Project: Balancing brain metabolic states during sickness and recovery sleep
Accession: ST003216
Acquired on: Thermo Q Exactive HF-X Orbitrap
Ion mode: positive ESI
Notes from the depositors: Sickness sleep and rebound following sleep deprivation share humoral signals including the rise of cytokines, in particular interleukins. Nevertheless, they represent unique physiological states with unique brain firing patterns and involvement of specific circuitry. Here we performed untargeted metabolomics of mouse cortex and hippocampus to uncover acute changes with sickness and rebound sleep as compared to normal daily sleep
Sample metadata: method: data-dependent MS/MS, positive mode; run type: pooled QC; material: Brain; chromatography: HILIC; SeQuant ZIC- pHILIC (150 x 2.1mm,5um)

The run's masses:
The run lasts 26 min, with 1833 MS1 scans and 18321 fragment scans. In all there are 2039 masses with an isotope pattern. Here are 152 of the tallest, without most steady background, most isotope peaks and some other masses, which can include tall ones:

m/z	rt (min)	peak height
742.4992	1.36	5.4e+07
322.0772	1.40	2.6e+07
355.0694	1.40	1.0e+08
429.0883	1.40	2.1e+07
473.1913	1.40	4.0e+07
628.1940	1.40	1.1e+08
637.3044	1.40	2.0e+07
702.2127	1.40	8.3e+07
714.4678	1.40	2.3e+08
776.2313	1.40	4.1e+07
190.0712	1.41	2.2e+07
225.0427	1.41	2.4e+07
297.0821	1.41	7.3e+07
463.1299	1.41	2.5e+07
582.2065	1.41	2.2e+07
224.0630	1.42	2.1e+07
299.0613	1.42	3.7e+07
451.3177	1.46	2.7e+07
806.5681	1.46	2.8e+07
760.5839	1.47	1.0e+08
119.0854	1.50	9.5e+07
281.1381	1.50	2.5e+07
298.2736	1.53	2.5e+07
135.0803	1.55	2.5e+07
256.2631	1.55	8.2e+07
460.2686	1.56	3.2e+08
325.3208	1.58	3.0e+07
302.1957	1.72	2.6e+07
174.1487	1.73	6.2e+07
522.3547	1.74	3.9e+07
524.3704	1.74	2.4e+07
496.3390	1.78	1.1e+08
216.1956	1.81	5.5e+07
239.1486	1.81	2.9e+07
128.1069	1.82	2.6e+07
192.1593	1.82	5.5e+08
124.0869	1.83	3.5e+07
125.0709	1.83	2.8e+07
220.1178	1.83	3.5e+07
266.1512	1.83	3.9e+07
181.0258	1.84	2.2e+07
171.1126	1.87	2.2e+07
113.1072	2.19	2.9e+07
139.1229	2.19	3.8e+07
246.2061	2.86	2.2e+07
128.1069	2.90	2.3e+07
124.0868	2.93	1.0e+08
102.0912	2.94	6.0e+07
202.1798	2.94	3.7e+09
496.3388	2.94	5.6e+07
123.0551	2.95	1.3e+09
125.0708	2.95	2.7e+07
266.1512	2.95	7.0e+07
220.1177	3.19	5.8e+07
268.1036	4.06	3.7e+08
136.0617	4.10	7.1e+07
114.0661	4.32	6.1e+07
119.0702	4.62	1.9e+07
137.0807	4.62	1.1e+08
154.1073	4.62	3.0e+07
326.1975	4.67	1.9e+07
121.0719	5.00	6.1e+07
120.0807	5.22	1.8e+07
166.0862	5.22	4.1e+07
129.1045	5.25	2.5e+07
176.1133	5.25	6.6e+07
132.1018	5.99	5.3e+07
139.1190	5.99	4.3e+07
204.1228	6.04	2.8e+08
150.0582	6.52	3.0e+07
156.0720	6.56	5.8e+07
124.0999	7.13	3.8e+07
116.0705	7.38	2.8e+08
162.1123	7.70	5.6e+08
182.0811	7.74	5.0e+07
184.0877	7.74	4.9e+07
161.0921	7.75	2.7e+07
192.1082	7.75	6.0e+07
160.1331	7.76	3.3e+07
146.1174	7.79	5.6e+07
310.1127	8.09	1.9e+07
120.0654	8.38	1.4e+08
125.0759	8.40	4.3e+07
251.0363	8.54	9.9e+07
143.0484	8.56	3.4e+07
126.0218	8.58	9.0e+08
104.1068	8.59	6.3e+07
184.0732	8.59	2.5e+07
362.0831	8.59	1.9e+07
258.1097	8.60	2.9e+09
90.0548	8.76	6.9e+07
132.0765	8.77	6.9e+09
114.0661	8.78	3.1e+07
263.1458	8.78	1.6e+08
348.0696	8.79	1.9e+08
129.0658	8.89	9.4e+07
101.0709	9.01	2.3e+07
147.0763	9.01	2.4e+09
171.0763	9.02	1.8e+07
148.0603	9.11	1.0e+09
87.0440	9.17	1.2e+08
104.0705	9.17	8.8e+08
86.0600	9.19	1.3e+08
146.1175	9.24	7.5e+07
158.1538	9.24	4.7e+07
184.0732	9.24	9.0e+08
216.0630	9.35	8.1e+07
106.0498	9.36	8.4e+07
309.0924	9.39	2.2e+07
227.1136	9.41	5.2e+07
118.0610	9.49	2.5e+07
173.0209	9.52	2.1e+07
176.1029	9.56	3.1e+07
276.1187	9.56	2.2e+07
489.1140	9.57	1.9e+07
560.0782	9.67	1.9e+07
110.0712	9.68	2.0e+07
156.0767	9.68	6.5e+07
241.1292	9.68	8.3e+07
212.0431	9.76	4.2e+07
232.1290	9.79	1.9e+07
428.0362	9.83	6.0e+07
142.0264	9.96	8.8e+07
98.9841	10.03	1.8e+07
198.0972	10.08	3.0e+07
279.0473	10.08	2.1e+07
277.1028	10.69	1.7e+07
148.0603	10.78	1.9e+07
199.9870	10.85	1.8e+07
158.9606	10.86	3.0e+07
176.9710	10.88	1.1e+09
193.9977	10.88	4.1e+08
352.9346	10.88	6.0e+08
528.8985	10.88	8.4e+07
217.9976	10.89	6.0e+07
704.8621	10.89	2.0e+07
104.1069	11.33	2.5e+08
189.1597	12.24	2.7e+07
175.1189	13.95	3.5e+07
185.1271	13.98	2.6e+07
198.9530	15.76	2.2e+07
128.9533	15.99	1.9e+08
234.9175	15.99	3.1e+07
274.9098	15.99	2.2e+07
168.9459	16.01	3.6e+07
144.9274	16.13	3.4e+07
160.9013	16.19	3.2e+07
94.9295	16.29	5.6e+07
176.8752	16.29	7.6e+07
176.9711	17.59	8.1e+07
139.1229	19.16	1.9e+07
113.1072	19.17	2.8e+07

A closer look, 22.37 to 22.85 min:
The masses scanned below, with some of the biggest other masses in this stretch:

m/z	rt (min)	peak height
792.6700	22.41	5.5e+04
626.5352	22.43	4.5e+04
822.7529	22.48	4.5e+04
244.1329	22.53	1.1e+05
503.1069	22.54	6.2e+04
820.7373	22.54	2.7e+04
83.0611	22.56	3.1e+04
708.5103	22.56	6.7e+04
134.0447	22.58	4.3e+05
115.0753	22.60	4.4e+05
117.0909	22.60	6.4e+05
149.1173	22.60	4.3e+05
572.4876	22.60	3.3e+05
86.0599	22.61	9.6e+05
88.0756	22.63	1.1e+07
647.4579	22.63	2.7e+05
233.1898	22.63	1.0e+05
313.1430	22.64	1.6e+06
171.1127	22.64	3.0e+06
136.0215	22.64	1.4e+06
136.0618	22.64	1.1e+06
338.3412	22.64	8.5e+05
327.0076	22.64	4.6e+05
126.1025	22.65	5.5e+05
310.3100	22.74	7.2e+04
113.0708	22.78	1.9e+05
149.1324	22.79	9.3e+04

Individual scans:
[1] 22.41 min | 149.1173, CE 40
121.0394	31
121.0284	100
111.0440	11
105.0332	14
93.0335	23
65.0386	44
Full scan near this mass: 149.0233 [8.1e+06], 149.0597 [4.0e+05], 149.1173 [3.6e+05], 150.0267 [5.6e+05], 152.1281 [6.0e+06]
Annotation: Ion formula probably C7H17O3+. The spectrum may be mixed.

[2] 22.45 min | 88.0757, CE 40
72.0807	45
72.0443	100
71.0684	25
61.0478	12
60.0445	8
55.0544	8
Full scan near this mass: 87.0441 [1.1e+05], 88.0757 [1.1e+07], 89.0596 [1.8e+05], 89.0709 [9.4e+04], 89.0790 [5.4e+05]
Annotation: Fragments: 72.0443 C3H6NO+, 60.0445 C2H6NO+. C4H10NO+; most likely C4H9NO as [M+H]+. No structure assigned.
Candidates for C4H9NO [M+H]+, with the chance of each: Dimethylacetamide, CC(=O)N(C)C 30% | Isobutyramide, CC(C)C(N)=O 17% | 1-nitrosobutane, CCCCN=O 9% | Butyramide, CCCC(N)=O 5% | something else 39%

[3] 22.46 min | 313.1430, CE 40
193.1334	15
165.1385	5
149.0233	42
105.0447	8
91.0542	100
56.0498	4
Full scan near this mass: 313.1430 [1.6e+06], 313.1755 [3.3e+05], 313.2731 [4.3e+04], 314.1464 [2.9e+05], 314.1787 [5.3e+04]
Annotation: Fragments with one fitting formula: 165.1385 C10H17N2+, 105.0447 C6H5N2+, 91.0542 C7H7+. Possible markers: 91.0542 (benzyl or tropylium). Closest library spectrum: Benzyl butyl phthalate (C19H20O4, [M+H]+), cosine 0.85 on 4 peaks; too weak to name it.

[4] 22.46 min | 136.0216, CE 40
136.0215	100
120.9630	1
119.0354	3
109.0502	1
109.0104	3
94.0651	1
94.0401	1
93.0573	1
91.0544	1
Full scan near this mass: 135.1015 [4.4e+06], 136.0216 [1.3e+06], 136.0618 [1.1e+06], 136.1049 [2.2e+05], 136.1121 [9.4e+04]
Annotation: Mass differences fit HCN to 109.0104. Ion formula probably C7H6NS+. The spectrum may be mixed.

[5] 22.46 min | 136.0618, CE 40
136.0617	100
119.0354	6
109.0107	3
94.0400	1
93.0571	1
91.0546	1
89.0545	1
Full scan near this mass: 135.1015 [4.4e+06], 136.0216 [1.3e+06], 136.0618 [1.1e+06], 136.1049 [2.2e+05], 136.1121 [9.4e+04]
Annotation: Ion formula C5H6N5+; adduct and structure open. Likely class: Imidazopyrimidines.

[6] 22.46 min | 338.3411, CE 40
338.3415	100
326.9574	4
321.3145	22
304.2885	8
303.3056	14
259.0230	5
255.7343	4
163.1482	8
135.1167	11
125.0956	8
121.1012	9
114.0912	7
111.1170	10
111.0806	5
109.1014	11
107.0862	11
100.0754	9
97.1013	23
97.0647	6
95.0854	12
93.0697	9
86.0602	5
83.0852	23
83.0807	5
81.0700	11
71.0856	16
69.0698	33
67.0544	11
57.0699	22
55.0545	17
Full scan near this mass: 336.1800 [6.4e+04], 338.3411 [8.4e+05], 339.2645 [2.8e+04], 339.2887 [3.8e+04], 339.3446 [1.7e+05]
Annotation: [M+H]+ of FA 22:1 amide, C22H43NO; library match, given at the level the spectrum supports. Class: fatty acid amide.

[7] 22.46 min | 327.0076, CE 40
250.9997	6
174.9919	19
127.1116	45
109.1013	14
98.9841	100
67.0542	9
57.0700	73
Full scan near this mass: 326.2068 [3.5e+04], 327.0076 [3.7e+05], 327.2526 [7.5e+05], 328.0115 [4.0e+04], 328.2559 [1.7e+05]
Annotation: Ion formula probably C9H19Cl3O4P+. The spectrum may be mixed.

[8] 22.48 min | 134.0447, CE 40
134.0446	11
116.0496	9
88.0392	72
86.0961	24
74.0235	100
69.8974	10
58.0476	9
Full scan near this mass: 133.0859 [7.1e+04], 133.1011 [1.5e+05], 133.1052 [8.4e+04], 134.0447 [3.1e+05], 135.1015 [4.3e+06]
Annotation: Assigned ions: 88.0392 C3H6NO2+, 74.0235 C2H4NO2+. [M+H]+ of C4H7NO4: Aspartic acid, NC(CC(=O)O)C(=O)O. Likely class: Carboxylic acids and derivatives.
Candidates for C4H7NO4 [M+H]+, with the chance of each: Aspartic acid, NC(CC(=O)O)C(=O)O 95% | something else 5%

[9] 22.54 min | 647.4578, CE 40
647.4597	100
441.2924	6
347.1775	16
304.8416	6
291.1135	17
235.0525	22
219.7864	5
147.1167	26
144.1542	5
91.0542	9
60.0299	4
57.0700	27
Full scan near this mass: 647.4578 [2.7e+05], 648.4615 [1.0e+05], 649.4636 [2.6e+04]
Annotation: Peaks explained: 291.1135 C16H20O3P+, 235.0525 C12H12O3P+, 147.1167 C11H15+, 57.0700 C4H9+. C42H64O3P+; most likely C42H63O3P as [M+H]+. No structure assigned. Likely class: Benzene and substituted derivatives.

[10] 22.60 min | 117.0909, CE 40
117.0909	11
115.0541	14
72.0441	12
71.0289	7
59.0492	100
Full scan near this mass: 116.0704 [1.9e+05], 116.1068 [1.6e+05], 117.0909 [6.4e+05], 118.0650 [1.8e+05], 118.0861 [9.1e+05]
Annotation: Ion formula C6H13O2+; adduct and structure open.

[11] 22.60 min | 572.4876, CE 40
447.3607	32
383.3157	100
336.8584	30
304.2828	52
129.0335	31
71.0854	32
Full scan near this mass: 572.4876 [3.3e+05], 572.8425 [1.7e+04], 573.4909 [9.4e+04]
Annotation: [M+NH4]+ of TG 30:0, C33H62O6 (rule-based lipid annotation).

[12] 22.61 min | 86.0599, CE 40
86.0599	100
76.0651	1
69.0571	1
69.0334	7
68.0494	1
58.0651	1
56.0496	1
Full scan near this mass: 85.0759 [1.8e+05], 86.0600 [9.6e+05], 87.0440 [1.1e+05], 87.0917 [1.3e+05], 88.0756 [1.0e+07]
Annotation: Assigned ions: 69.0334 C4H5O+, 58.0651 C3H8N+, 56.0496 C3H6N+. Ion formula C4H8NO+; adduct and structure open. Possibly formed in the source.

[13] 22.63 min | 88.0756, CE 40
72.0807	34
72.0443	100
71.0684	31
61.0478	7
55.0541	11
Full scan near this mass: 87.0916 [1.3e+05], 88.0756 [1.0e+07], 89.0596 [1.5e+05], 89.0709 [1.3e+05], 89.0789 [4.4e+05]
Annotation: Ion formula C4H10NO+; adduct and structure open. Possibly formed in the source.

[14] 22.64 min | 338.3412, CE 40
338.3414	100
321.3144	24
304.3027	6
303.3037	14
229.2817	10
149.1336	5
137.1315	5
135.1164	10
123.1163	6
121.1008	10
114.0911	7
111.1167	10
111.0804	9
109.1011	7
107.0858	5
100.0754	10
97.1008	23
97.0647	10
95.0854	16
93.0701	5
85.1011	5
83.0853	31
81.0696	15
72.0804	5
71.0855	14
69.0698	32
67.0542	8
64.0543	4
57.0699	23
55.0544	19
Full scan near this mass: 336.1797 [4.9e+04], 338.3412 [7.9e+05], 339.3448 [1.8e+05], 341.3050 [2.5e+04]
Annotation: Neutral losses: H3N (ammonia) to 321.3144. FA 22:1 amide, C22H43NO, [M+H]+ (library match). Double-bond position and branching are not determined. Class: fatty acid amide.

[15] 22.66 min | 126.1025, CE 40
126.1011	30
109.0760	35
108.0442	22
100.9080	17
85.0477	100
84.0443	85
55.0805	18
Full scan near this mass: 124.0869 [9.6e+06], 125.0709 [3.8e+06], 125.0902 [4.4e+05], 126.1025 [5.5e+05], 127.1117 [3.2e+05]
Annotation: Mass differences fit NH3 to 109.0760. C6H12N3+; most likely C6H11N3 as [M+H]+. No structure assigned.

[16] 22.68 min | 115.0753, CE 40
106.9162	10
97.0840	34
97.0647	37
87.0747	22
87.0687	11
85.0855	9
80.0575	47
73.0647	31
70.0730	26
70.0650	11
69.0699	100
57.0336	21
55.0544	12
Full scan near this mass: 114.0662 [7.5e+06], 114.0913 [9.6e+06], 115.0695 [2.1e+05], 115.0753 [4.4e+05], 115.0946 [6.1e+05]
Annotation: Mass differences fit H2O to 97.0647, C2H2O to 73.0647, CH2O2 to 69.0699. Fragments with one fitting formula: 97.0647 C6H9O+, 73.0647 C4H9O+, 69.0699 C5H9+, 57.0336 C3H5O+, 55.0544 C4H7+. The spectrum may be mixed.

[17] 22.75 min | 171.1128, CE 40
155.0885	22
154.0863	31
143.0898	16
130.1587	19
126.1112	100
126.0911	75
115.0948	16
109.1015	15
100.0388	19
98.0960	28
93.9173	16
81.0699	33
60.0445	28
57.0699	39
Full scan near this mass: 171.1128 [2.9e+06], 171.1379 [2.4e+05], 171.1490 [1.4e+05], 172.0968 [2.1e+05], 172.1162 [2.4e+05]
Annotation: Mass differences fit NH3 to 154.0863, CH3NO to 126.0911. Fragments: 154.0863 C8H12NO2+, 126.0911 C7H12NO+, 98.0960 C6H12N+, 81.0699 C6H9+, 60.0445 C2H6NO+, 57.0699 C4H9+. C8H15N2O2+; most likely C8H14N2O2 as [M+H]+. No structure assigned.
Candidates for C8H14N2O2 [M+H]+, with the chance of each: Levetiracetam, CCC(C(N)=O)N1CCCC1=O 24% | something else 76%

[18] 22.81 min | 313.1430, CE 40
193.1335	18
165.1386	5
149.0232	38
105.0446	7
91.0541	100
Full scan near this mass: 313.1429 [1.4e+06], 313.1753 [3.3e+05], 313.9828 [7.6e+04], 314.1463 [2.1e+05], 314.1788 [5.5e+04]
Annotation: Fragments with one fitting formula: 105.0446 C6H5N2+, 91.0541 C7H7+. Possible markers: 91.0541 (benzyl or tropylium).

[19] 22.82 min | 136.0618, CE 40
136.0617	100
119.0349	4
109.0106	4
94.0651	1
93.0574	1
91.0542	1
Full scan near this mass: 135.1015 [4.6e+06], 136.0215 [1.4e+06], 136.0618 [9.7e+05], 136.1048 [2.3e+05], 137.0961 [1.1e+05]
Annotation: Mass differences fit NH3 to 119.0349. Ion formula C5H6N5+; adduct and structure open. The spectrum may be mixed.

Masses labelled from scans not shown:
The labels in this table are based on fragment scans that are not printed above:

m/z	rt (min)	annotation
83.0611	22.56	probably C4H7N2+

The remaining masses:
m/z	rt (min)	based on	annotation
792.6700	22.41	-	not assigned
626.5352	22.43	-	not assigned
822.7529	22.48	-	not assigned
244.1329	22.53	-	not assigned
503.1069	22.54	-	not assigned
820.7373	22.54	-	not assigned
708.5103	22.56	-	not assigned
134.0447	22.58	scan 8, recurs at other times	Aspartic acid, C4H7NO4 [M+H]+ (perhaps background, or a peak's tail)
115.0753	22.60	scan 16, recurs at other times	not assigned (perhaps background, or a peak's tail)
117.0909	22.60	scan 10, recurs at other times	C6H13O2+ (perhaps background, or a peak's tail)
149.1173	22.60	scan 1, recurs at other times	tentatively C7H17O3+ (the spectrum may be mixed) (perhaps background, or a peak's tail)
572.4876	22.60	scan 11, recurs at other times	TG 30:0, C33H62O6 [M+NH4]+ (perhaps background, or a peak's tail)
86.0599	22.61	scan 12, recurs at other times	C4H8NO+ (perhaps background, or a peak's tail)
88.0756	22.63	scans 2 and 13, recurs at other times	probably C4H9NO [M+H]+ (perhaps background, or a peak's tail)
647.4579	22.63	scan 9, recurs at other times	probably C42H63O3P [M+H]+ (perhaps background, or a peak's tail)
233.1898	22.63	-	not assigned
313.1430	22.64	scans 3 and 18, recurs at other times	not assigned (perhaps background, or a peak's tail)
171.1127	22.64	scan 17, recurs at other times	probably C8H14N2O2 [M+H]+ (perhaps background, or a peak's tail)
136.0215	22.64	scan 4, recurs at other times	tentatively C7H6NS+ (the spectrum may be mixed) (perhaps background, or a peak's tail)
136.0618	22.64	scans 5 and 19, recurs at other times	C5H6N5+ (perhaps background, or a peak's tail)
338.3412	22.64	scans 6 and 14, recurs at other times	putatively FA 22:1 amide, C22H43NO [M+H]+, usually a lab contaminant (perhaps background, or a peak's tail)
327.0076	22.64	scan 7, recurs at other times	tentatively C9H19Cl3O4P+ (the spectrum may be mixed) (perhaps background, or a peak's tail)
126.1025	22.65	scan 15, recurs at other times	probably C6H11N3 [M+H]+ (perhaps background, or a peak's tail)
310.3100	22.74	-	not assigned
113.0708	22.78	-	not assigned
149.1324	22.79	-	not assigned